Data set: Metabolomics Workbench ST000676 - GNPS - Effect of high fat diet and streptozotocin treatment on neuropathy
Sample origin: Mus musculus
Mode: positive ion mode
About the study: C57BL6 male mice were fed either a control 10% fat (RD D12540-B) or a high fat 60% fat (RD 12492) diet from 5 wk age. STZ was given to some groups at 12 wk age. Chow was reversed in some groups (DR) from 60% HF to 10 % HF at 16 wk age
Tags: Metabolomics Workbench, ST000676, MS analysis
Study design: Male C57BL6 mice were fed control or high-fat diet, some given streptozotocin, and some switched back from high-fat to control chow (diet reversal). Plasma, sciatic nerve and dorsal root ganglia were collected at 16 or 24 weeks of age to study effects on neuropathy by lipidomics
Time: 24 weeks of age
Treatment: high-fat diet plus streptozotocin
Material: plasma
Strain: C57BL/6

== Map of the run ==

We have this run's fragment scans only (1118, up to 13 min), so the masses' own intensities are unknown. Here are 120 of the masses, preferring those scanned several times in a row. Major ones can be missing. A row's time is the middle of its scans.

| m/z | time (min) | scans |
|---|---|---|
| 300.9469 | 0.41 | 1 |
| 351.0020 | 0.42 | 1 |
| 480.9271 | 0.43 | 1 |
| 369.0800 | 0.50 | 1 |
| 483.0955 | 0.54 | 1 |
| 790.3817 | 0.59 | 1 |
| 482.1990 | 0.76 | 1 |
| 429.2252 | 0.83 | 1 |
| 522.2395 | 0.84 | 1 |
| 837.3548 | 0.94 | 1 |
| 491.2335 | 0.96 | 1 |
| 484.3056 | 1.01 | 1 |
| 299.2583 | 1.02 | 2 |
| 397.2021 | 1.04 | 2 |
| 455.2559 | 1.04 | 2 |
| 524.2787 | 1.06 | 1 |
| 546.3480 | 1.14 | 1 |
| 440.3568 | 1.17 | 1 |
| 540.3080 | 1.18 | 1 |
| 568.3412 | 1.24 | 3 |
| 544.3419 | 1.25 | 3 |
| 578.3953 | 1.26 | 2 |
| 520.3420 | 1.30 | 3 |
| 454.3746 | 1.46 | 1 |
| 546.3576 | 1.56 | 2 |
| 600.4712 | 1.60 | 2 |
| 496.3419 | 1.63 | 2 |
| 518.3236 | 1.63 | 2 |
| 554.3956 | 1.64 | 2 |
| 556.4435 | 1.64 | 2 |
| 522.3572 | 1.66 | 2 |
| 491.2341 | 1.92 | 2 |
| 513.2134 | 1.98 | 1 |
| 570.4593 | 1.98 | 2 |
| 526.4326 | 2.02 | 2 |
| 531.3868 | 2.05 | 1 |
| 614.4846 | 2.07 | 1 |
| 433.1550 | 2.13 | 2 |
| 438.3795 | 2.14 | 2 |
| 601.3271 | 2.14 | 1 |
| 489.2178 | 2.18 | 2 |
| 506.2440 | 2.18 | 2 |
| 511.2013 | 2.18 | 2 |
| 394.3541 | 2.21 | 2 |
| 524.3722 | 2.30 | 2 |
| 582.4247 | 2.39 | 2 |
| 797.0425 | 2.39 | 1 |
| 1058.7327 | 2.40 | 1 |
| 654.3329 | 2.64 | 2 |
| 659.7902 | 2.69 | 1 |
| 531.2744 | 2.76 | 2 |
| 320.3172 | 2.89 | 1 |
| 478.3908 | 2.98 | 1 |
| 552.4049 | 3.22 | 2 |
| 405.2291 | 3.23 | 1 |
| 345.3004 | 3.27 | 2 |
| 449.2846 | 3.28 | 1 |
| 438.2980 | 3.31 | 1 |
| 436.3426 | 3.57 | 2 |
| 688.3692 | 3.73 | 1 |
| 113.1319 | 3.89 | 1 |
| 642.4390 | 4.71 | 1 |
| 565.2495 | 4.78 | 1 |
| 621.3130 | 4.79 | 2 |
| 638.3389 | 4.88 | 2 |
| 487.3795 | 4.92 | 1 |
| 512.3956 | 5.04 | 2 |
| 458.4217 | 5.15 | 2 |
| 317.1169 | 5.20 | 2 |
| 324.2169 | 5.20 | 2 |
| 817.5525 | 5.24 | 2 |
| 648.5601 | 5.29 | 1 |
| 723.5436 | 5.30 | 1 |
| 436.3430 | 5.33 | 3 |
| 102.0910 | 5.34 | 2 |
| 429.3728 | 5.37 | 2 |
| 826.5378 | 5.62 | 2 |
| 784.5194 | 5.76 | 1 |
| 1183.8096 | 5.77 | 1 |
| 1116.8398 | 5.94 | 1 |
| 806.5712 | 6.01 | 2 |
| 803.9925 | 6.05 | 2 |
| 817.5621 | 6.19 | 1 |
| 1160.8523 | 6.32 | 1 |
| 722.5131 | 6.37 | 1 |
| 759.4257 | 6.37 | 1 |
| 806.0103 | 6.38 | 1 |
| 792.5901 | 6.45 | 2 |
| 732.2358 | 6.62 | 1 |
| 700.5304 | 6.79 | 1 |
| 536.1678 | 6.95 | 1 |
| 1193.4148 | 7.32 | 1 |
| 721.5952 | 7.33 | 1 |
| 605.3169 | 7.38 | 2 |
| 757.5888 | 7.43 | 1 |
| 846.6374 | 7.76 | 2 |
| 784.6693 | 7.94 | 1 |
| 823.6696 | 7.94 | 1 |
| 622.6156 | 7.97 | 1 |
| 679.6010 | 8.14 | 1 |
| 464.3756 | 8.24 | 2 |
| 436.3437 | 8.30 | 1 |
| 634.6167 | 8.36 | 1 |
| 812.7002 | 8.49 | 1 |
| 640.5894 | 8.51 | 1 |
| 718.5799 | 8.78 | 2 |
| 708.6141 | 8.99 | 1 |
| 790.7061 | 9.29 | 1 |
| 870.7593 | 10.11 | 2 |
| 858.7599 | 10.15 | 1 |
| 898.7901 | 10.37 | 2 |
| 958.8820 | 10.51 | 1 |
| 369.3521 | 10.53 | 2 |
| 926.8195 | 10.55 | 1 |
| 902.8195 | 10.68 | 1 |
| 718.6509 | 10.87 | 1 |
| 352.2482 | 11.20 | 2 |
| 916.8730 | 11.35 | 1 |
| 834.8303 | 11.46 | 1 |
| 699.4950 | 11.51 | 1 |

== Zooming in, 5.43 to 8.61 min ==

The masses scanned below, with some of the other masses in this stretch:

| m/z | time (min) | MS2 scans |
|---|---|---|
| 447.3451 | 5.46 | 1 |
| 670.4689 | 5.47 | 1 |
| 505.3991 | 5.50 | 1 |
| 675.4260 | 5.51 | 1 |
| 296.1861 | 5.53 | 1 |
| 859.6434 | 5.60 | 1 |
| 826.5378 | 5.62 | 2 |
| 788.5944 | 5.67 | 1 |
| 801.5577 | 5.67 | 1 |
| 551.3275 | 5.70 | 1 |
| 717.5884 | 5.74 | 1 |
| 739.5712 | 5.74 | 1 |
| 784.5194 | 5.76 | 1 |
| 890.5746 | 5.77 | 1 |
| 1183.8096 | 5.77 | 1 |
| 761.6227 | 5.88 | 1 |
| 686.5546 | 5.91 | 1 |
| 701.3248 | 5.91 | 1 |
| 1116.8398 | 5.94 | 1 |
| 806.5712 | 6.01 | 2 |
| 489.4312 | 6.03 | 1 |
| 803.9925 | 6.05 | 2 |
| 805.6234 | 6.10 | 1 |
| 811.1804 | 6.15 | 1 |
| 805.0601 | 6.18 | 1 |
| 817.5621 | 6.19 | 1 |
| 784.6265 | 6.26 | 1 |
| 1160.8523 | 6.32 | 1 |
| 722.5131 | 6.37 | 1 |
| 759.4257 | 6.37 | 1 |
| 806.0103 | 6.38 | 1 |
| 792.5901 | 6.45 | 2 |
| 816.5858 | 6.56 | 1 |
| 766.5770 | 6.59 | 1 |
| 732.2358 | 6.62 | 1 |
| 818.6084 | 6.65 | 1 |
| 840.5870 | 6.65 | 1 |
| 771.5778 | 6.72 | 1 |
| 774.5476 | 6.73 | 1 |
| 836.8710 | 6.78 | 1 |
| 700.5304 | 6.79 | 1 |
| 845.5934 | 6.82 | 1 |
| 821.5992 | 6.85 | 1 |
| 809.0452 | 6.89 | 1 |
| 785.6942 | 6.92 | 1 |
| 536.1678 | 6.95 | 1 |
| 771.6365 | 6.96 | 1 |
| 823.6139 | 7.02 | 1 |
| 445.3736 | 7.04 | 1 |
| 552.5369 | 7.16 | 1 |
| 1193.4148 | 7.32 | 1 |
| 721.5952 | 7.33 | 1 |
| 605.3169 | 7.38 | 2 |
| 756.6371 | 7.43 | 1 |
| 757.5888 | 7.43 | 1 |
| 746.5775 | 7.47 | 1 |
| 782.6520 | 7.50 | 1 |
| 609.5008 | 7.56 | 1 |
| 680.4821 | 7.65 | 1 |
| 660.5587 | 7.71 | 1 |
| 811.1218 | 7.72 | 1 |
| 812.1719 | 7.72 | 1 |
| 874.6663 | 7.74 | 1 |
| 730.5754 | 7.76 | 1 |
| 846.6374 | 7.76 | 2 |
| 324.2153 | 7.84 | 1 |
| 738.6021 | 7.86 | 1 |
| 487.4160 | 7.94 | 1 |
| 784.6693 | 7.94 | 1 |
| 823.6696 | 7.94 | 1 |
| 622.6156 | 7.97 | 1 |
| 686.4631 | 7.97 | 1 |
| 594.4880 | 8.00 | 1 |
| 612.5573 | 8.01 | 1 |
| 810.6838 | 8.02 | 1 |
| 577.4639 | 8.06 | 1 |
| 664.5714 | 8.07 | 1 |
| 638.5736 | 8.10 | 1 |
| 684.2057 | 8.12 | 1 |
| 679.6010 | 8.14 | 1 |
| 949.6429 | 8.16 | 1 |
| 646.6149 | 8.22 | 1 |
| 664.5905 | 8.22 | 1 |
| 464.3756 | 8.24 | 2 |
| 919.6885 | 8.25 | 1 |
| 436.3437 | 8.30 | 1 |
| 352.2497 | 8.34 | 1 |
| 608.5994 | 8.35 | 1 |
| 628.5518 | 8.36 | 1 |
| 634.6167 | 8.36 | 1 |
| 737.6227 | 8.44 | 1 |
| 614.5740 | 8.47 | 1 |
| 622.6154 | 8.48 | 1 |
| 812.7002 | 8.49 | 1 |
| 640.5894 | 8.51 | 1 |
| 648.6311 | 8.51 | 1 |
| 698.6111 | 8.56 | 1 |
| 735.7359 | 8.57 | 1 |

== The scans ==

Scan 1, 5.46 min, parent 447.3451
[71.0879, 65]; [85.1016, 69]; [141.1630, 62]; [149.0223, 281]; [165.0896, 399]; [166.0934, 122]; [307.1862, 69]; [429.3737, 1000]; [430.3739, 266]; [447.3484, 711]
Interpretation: Low-mass fragments fit 141.1630 C10H21+, 85.1016 C6H13+.

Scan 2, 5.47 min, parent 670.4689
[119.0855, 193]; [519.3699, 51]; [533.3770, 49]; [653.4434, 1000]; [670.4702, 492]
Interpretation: Likely formula C40H60O7 ([M+NH4]+, ion C40H64NO7+).
Peak assignments: 670.4702 = C40H64NO7+ (precursor); 653.4434 = C40H61O7+ (NH3 lost); 119.0855 = C9H11+

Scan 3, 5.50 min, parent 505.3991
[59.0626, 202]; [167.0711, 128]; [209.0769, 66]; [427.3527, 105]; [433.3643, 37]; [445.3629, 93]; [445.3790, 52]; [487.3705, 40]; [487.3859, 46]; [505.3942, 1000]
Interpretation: Neutral losses: H2O to 487.3859. Low-mass fragments fit 167.0711 C9H11O3+.

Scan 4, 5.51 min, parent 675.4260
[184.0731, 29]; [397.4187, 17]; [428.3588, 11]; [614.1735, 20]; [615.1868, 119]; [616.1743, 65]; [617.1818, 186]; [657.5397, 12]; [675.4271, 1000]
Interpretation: Comes out with scan 2, and together they fit one molecule, C40H60O7, as [M+NH4]+ there and [M+Na]+ here. The ion is then C40H60NaO7+.

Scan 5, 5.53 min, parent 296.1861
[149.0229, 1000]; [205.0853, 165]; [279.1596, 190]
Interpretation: Tentatively Dibutyl phthalate, CCCCOC(=O)c1ccccc1C(=O)OCCCC or a related isomer (C16H22O4, [M+NH4]+). Class: Benzene and substituted derivatives.
Peak assignments: 279.1596 = C16H23O4+ (NH3 lost); 149.0229 = C8H5O3+

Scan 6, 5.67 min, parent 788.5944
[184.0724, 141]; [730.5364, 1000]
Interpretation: Tentative composition C42H83N3O8P+.
Peak assignments: 730.5364 = C40H77NO8P+ (C2H6N2 lost)
Ranked candidates for C42H82N3O8P [M+H]+: CCCCCCCCCCCCCCCC(=O)OCC(COP(=O)([O-])OCC[N+](C)(C)C)OC(=O)CCCCCCCCCCCCC1(CCCC)N=N1, p=0.14; CCCCCCCCCCCCCCCCCC(=O)OCC(COP(=O)([O-])OCC[N+](C)(C)C)OC(=O)CCCCCCCCCCC1(CCCC)N=N1, p=0.05; CCCCCCCCCCCCCCCCCC(=O)OCC(COP(=O)([O-])OCC[N+](C)(C)C)OC(=O)CCCCC1(CCCCCCCCCC)N=N1, p=0.03; something else, p=0.78

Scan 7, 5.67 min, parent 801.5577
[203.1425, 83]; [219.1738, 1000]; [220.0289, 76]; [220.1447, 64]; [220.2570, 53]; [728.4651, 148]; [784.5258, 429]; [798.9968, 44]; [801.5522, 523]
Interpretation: [M+NH4]+ of C48H69N3O6; best candidate, uncertain: Irganox 3114, CC(C)(C)c1cc(Cn2c(=O)n(Cc3cc(C(C)(C)C)c(O)c(C(C)(C)C)c3)c(=O)n(Cc3cc(C(C)(C)C)c(O)c(C(C)(C)C)c3)c2=O)cc(C(C)(C)C)c1O. Class: Benzene and substituted derivatives.
Peak assignments: 801.5522 = C48H73N4O6+ (precursor); 784.5258 = C48H70N3O6+ (NH3 lost); 728.4651 = C44H62N3O6+ (C4H11N lost); 220.1447 = C12H18N3O+; 219.1738 = C15H23O+; 203.1425 = C14H19O+
Ranked candidates for C48H69N3O6 [M+NH4]+: Irganox 3114, CC(C)(C)c1cc(Cn2c(=O)n(Cc3cc(C(C)(C)C)c(O)c(C(C)(C)C)c3)c(=O)n(Cc3cc(C(C)(C)C)c(O)c(C(C)(C)C)c3)c2=O)cc(C(C)(C)C)c1O, p=0.66; something else, p=0.34

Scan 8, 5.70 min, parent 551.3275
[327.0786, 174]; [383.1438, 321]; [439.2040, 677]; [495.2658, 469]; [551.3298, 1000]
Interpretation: [M+H]+ of C34H47O4P; best candidate, uncertain: bis(2,4-ditert-butylphenyl) phenyl phosphate, CC(C)(C)c1ccc(OP(=O)(Oc2ccccc2)Oc2ccc(C(C)(C)C)cc2C(C)(C)C)c(C(C)(C)C)c1. Class: Organic phosphoric acids and derivatives.
Peak assignments: 551.3298 = C34H48O4P+ (precursor); 495.2658 = C30H40O4P+ (C4H8 lost); 439.2040 = C26H32O4P+; 327.0786 = C18H16O4P+
Ranked candidates for C34H47O4P [M+H]+: bis(2,4-ditert-butylphenyl) phenyl phosphate, CC(C)(C)c1ccc(OP(=O)(Oc2ccccc2)Oc2ccc(C(C)(C)C)cc2C(C)(C)C)c(C(C)(C)C)c1, p=0.55; something else, p=0.45

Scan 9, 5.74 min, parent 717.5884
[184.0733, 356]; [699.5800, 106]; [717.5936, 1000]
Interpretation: [M+H]+ of SM 35:1;O2, C40H81N2O6P.
Peak assignments: 717.5936 = C40H82N2O6P+ (precursor); 699.5800 = C40H80N2O5P+ (H2O lost); 184.0733 = C5H15NO4P+

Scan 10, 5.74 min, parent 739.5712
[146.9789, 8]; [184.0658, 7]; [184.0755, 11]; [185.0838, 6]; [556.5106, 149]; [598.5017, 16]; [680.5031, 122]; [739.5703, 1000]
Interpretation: Comes out with scan 9, and the two masses fit one molecule, C40H81N2O6P, as [M+H]+ there and [M+Na]+ here. The ion is then C40H81N2NaO6P+.
Peak assignments: 739.5703 = C40H81N2NaO6P+ (precursor); 184.0755 = C12H10NO+

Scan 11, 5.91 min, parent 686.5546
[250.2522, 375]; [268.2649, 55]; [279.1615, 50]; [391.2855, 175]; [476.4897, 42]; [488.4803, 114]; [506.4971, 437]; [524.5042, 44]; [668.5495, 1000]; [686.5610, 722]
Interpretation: A weak lead: HexCer 33:1;O2, C39H75NO8, [M+H]+.
Peak assignments: 686.5610 = C39H76NO8+ (precursor); 668.5495 = C39H74NO7+ (H2O lost); 524.5042 = C33H66NO3+; 488.4803 = C33H62NO+; 268.2649 = C17H34NO+; 250.2522 = C17H32N+

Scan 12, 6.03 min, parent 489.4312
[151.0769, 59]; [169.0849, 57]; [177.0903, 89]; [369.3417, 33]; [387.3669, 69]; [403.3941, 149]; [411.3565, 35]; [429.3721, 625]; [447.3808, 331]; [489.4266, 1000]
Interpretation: Neutral losses: C3H6 to 447.3808. Tentative formulas, best first: C32H57O3+, score 0.84. Top candidate: [M+H]+ of C32H56O3. If C32H57O3+: fragment formulas: 447.3808 C29H51O3+, 429.3721 C29H49O2+, 403.3941 C28H51O+, 177.0903 C11H13O2+, 169.0849 C9H13O3+.

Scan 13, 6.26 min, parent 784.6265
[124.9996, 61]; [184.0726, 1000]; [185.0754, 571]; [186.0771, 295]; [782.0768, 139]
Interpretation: Ion formula C45H87NO7P+; adduct and structure open.

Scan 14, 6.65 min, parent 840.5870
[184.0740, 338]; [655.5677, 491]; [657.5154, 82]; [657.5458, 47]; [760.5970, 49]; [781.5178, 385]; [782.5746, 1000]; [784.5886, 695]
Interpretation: Tentative composition C48H84NNaO7P+. This ion alone may not settle the call.

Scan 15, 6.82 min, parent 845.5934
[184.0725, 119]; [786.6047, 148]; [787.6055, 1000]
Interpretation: Tentative composition C49H83NO8P+. The selected precursor is its M+1 isotope peak.

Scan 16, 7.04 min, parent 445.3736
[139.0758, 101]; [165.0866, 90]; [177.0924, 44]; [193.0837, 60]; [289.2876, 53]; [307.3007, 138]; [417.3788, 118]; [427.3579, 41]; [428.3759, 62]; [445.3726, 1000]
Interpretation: Neutral losses: CO to 417.3788.

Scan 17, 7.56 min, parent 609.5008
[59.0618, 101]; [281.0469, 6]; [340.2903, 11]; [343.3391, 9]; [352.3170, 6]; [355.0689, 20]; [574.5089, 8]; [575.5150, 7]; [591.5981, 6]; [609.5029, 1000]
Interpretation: Likely siloxane background ion.

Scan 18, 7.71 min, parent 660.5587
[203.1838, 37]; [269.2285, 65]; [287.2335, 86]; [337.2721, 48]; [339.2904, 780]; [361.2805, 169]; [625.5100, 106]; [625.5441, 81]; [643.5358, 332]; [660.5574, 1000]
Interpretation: Ion formula C41H74NO5+; adduct and structure open. Class: Glycerolipids. A better scan would help confirm this.
Peak assignments: 660.5574 = C41H74NO5+ (precursor); 625.5441 = C41H71NO3+•; 339.2904 = C21H39O3+; 337.2721 = C21H37O3+

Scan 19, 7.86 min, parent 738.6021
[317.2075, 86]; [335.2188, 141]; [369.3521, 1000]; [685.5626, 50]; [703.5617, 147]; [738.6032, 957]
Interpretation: Tentatively CCCCCC(O)C=CC1C(O)CC(=O)C1CC=CCCCC(=O)OC1CCC2(C)C(=CCC3C2CCC2(C)C(C(C)CCCC(C)C)CCC32)C1 or a related isomer (C47H76O5, [M+NH4]+). Class: Steroids and steroid derivatives.
Peak assignments: 738.6032 = C47H80NO5+ (precursor); 703.5617 = C47H75O4+ (H2O + NH3 lost); 369.3521 = C27H45+
Ranked candidates for C47H76O5 [M+NH4]+: CCCCCC(O)C=CC1C(O)CC(=O)C1CC=CCCCC(=O)OC1CCC2(C)C(=CCC3C2CCC2(C)C(C(C)CCCC(C)C)CCC32)C1, p=0.30; something else, p=0.70

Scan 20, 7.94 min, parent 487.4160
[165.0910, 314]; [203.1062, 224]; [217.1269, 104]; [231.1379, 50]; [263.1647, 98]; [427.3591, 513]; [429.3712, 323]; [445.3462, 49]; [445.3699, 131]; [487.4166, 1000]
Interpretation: Tentative composition C32H55O3+.
Peak assignments: 487.4166 = C32H55O3+ (precursor); 445.3699 = C29H49O3+ (C3H6 lost); 429.3712 = C29H49O2+ (C3H6O lost); 427.3591 = C29H47O2+ (C3H8O lost); 263.1647 = C16H23O3+; 231.1379 = C15H19O2+; 203.1062 = C13H15O2+; 165.0910 = C10H13O2+
Ranked candidates for C32H54O3 [M+H]+: Cc1c(C)c2c(c(C)c1OCC1CO1)CCC(C)(CCCC(C)CCCC(C)CCCC(C)C)O2, p=0.11; Cc1c(C)c2c(c(C)c1O)CC(OC1CC1)C(C)(CCCC(C)CCCC(C)CCCC(C)C)O2, p=0.09; C=CCOCc1c(O)c(C)c(C)c2c1CCC(C)(CCCC(C)CCCC(C)CCCC(C)C)O2, p=0.09; Cc1c(C)c2c(c(C)c1O)CC(CC1CO1)C(C)(CCCC(C)CCCC(C)CCCC(C)C)O2, p=0.06; something else, p=0.65

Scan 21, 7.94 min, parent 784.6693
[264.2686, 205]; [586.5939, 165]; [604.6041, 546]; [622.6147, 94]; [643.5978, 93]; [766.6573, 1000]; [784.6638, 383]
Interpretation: Likely formula C46H89NO8 ([M+H]+, ion C46H90NO8+). Class: Sphingolipids.
Peak assignments: 784.6638 = C46H90NO8+ (precursor); 766.6573 = C46H88NO7+ (H2O lost); 622.6147 = C40H80NO3+; 604.6041 = C40H78NO2+; 586.5939 = C40H76NO+; 264.2686 = C18H34N+

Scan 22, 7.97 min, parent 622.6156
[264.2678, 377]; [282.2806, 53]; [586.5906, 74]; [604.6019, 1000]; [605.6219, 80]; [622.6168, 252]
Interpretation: The fragments point to ceramide: Cer 18:1;O2/22:0, C40H79NO3, [M+H]+. Double-bond positions are not determined.
Peak assignments: 622.6168 = C40H80NO3+ (precursor); 604.6019 = C40H78NO2+ (H2O lost); 586.5906 = C40H76NO+ (2 H2O lost); 282.2806 = C18H36NO+; 264.2678 = C18H34N+

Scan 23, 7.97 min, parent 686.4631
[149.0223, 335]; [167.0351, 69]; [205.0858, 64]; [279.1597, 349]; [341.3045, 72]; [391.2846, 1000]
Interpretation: Tentative composition C40H64NO8+. This ion alone may not settle the call.
Peak assignments: 391.2846 = C24H39O4+; 341.3045 = C21H41O3+; 279.1597 = C16H23O4+; 205.0858 = C12H13O3+; 149.0223 = C8H5O3+

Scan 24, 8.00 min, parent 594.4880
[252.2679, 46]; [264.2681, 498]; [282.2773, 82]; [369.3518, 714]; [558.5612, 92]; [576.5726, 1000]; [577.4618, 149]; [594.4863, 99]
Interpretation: Tentative composition C39H64NO3+. This ion alone may not settle the call.
Peak assignments: 594.4863 = C39H64NO3+ (precursor); 577.4618 = C39H61O3+ (NH3 lost); 369.3518 = C27H45+; 282.2773 = C18H36NO+; 264.2681 = C18H34N+; 252.2679 = C17H34N+

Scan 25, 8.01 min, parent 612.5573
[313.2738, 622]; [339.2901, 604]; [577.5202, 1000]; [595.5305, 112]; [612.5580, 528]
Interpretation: diacylglycerol; DG 16:0_18:1; C37H70O5; [M+NH4]+. Double-bond positions are not determined.
Peak assignments: 612.5580 = C37H74NO5+ (precursor); 595.5305 = C37H71O5+ (NH3 lost); 577.5202 = C37H69O4+ (H2O + NH3 lost); 339.2901 = C21H39O3+; 313.2738 = C19H37O3+

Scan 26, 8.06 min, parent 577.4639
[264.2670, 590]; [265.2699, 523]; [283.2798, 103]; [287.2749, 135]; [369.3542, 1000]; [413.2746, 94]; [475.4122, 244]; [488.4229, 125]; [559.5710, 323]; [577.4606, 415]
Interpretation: Likely formula C39H60O3 ([M+H]+, ion C39H61O3+).

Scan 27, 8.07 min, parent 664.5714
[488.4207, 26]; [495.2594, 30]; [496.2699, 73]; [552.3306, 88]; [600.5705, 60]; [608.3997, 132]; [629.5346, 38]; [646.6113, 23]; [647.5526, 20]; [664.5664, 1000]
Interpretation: Neutral losses: H2O + NH3 to 629.5346.

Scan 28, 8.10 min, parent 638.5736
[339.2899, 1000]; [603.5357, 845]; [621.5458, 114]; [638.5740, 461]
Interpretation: DG 18:1_18:1, C39H72O5, [M+NH4]+; diacylglycerol by its class-specific fragments.
Peak assignments: 638.5740 = C39H76NO5+ (precursor); 621.5458 = C39H73O5+ (NH3 lost); 603.5357 = C39H71O4+ (H2O + NH3 lost); 339.2899 = C21H39O3+

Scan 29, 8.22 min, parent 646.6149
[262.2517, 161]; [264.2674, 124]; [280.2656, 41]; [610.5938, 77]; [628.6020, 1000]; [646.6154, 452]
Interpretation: Likely formula C42H79NO3 ([M+H]+, ion C42H80NO3+).
Peak assignments: 646.6154 = C42H80NO3+ (precursor); 628.6020 = C42H78NO2+ (H2O lost); 610.5938 = C42H76NO+ (2 H2O lost); 264.2674 = C18H34N+; 262.2517 = C18H32N+

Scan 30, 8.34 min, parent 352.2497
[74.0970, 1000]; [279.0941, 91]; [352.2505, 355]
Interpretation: Ion formula C20H34NO4+; adduct and structure open.
Peak assignments: 352.2505 = C20H34NO4+ (precursor); 74.0970 = C4H12N+

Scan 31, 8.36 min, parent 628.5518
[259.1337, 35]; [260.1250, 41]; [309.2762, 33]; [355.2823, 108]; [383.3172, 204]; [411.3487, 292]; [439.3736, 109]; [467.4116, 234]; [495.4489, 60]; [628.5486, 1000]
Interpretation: triacylglycerol; TG 34:0; C37H70O6; [M+NH4]+.
Peak assignments: 628.5486 = C37H74NO6+ (precursor); 467.4116 = C29H55O4+; 411.3487 = C25H47O4+; 383.3172 = C23H43O4+; 355.2823 = C21H39O4+

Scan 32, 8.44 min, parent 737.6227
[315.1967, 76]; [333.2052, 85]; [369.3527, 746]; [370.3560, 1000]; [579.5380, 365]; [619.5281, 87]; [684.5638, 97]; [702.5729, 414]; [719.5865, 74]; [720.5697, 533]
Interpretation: Tentative composition C47H81N2O4+. This ion alone may not settle the call.
Peak assignments: 579.5380 = C40H69NO+•; 369.3527 = C27H45+; 333.2052 = C20H29O4+; 315.1967 = C20H27O3+

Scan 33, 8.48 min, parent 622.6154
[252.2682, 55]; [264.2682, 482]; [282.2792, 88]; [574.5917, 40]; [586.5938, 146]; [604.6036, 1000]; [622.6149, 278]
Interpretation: Lipid: Cer 18:1;O2/22:0 (C40H79NO3, [M+H]+). Double-bond positions are not determined.
Peak assignments: 622.6149 = C40H80NO3+ (precursor); 604.6036 = C40H78NO2+ (H2O lost); 586.5938 = C40H76NO+ (2 H2O lost); 574.5917 = C39H76NO+ (CH4O2 lost); 282.2792 = C18H36NO+; 264.2682 = C18H34N+; 252.2682 = C17H34N+

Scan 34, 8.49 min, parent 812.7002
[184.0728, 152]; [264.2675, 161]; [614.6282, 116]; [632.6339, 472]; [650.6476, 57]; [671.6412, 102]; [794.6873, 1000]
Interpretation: Likely formula C48H93NO8 ([M+H]+, ion C48H94NO8+). Class: Sphingolipids.
Peak assignments: 794.6873 = C48H92NO7+ (H2O lost); 650.6476 = C42H84NO3+; 632.6339 = C42H82NO2+; 264.2675 = C18H34N+

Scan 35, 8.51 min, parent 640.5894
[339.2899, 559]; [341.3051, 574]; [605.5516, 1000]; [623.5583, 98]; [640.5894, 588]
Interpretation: DG 18:0_18:1, C39H74O5, [M+NH4]+; diacylglycerol by its class-specific fragments.
Peak assignments: 640.5894 = C39H78NO5+ (precursor); 623.5583 = C39H75O5+ (NH3 lost); 605.5516 = C39H73O4+ (H2O + NH3 lost); 341.3051 = C21H41O3+; 339.2899 = C21H39O3+

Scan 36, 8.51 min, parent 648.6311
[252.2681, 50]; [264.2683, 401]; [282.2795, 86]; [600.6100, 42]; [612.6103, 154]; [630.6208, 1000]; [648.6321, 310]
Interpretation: Level 3: Cer 18:1;O2/24:1 | C42H81NO3 | [M+H]+. Double-bond positions are not determined.
Peak assignments: 648.6321 = C42H82NO3+ (precursor); 630.6208 = C42H80NO2+ (H2O lost); 612.6103 = C42H78NO+ (2 H2O lost); 600.6100 = C41H78NO+ (CH4O2 lost); 282.2795 = C18H36NO+; 264.2683 = C18H34N+; 252.2681 = C17H34N+

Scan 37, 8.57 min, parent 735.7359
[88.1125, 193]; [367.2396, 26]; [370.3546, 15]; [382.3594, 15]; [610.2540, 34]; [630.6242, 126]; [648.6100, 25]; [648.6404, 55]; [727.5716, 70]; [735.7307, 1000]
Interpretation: Low-mass fragments fit 88.1125 C5H14N+.

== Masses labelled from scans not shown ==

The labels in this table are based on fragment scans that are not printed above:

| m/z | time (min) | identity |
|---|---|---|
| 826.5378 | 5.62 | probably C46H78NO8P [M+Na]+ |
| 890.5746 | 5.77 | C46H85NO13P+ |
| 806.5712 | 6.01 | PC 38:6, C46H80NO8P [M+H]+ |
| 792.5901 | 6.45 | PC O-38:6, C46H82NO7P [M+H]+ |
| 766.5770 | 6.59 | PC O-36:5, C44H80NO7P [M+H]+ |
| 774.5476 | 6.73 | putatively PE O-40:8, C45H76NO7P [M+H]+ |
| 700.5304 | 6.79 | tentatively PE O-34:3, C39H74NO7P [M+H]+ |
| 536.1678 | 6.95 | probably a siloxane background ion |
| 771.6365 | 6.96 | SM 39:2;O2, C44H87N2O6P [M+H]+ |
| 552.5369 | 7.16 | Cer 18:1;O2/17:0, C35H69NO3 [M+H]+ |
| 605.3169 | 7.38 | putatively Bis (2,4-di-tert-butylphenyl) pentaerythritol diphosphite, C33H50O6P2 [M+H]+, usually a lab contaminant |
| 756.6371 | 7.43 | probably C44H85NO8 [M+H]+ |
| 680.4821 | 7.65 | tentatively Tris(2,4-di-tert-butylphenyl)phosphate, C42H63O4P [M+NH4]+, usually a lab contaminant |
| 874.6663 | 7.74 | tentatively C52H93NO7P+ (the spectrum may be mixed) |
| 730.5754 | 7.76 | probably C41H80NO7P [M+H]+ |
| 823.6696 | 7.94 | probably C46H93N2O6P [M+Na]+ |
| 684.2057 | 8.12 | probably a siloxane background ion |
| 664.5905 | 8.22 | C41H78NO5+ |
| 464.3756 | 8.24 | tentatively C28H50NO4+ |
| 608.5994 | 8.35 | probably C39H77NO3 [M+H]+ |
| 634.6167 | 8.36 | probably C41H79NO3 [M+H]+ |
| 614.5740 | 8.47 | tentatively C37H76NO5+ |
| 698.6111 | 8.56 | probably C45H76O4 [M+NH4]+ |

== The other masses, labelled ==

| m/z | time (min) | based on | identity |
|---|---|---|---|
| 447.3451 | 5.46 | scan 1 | unlabelled |
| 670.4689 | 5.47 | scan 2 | probably C40H60O7 [M+NH4]+ |
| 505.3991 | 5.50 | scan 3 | unlabelled |
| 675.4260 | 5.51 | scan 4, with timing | probably [M+Na]+ of the molecule that gives 670.4689 (C40H60O7) |
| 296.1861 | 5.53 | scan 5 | tentatively Dibutyl phthalate or an isomer, C16H22O4 [M+NH4]+, usually a lab contaminant |
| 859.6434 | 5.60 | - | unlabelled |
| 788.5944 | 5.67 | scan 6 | tentatively C42H83N3O8P+ |
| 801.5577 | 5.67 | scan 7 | tentatively Irganox 3114, C48H69N3O6 [M+NH4]+, usually a lab contaminant |
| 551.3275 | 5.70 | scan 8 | tentatively bis(2,4-ditert-butylphenyl) phenyl phosphate, C34H47O4P [M+H]+, usually a lab contaminant |
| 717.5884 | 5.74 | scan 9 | SM 35:1;O2, C40H81N2O6P [M+H]+ |
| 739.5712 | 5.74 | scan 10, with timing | probably [M+Na]+ of the molecule that gives 717.5884 (SM 35:1;O2) |
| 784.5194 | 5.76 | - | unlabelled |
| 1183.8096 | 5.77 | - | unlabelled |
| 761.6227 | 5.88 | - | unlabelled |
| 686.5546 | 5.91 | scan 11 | tentatively HexCer 33:1;O2, C39H75NO8 [M+H]+ |
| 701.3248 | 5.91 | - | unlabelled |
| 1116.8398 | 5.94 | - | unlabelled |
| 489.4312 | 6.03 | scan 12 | unlabelled |
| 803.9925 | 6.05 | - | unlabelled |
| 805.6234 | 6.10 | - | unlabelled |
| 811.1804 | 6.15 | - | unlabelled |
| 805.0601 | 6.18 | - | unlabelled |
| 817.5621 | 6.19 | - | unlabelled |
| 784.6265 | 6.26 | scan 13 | probably C45H87NO7P+ |
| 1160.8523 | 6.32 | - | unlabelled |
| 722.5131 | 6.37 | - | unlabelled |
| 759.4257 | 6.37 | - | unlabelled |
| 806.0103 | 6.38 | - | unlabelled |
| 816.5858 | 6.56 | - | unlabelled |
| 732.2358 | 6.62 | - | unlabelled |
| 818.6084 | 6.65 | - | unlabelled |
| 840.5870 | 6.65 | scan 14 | tentatively C48H84NNaO7P+ |
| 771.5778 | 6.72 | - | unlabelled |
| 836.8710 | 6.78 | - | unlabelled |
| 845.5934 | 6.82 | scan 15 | perhaps an isotope peak of C49H83NO8P+ |
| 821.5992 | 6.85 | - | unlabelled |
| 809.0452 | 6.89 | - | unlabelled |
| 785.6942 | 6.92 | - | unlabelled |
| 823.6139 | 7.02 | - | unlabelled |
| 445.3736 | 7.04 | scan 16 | unlabelled |
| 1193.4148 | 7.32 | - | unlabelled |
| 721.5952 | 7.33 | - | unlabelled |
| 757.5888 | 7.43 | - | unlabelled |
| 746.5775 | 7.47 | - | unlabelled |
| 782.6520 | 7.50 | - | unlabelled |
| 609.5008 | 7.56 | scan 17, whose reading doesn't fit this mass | unlabelled |
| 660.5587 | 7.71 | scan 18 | probably C41H74NO5+ |
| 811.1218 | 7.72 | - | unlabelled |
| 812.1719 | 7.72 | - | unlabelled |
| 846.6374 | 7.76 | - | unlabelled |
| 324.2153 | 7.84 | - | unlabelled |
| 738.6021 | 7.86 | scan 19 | tentatively CCCCCC(O)C=CC1C(O)CC(=O)C1CC=CCCCC(=O)OC1CCC2(C)C(=CCC3C2CCC2(C)C(C(C)CCCC(C)C)CCC32)C1 or an isomer, C47H76O5 [M+NH4]+ |
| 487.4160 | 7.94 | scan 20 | tentatively C32H55O3+ |
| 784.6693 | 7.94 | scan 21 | probably C46H89NO8 [M+H]+ |
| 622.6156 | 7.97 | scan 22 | Cer 18:1;O2/22:0, C40H79NO3 [M+H]+ |
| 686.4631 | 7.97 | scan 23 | tentatively C40H64NO8+ |
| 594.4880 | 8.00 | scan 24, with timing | probably [M+NH4]+ of the molecule that gives 577.4639 (C39H60O3) |
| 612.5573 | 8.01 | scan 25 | DG 16:0_18:1, C37H70O5 [M+NH4]+ |
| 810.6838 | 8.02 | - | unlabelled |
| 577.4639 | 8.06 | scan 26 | probably C39H60O3 [M+H]+ |
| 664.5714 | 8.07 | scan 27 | unlabelled |
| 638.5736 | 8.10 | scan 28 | DG 18:1_18:1, C39H72O5 [M+NH4]+ |
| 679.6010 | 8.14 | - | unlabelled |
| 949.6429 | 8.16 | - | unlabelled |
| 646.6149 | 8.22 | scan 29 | probably C42H79NO3 [M+H]+ |
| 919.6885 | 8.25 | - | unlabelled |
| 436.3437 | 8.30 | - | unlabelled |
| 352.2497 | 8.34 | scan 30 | C20H34NO4+ |
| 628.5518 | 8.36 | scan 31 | TG 34:0, C37H70O6 [M+NH4]+ |
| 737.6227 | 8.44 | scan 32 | tentatively C47H81N2O4+ |
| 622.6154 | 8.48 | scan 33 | Cer 18:1;O2/22:0, C40H79NO3 [M+H]+ |
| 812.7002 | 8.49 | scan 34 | probably C48H93NO8 [M+H]+ |
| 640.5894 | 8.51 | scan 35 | DG 18:0_18:1, C39H74O5 [M+NH4]+ |
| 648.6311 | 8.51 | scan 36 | Cer 18:1;O2/24:1, C42H81NO3 [M+H]+ |
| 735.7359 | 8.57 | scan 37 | unlabelled |

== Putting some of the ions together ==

- At 5.47 min, 2 masses probably come from one molecule, C40H60O7: 670.4689 [M+NH4]+ and 675.4260 [M+Na]+.
- At 5.74 min, 2 masses probably come from one molecule, SM 35:1;O2 (C40H81N2O6P): 717.5884 [M+H]+ and 739.5712 [M+Na]+.
- At 8.06 min, 2 masses probably come from one molecule, C39H60O3: 577.4639 [M+H]+ and 594.4880 [M+NH4]+.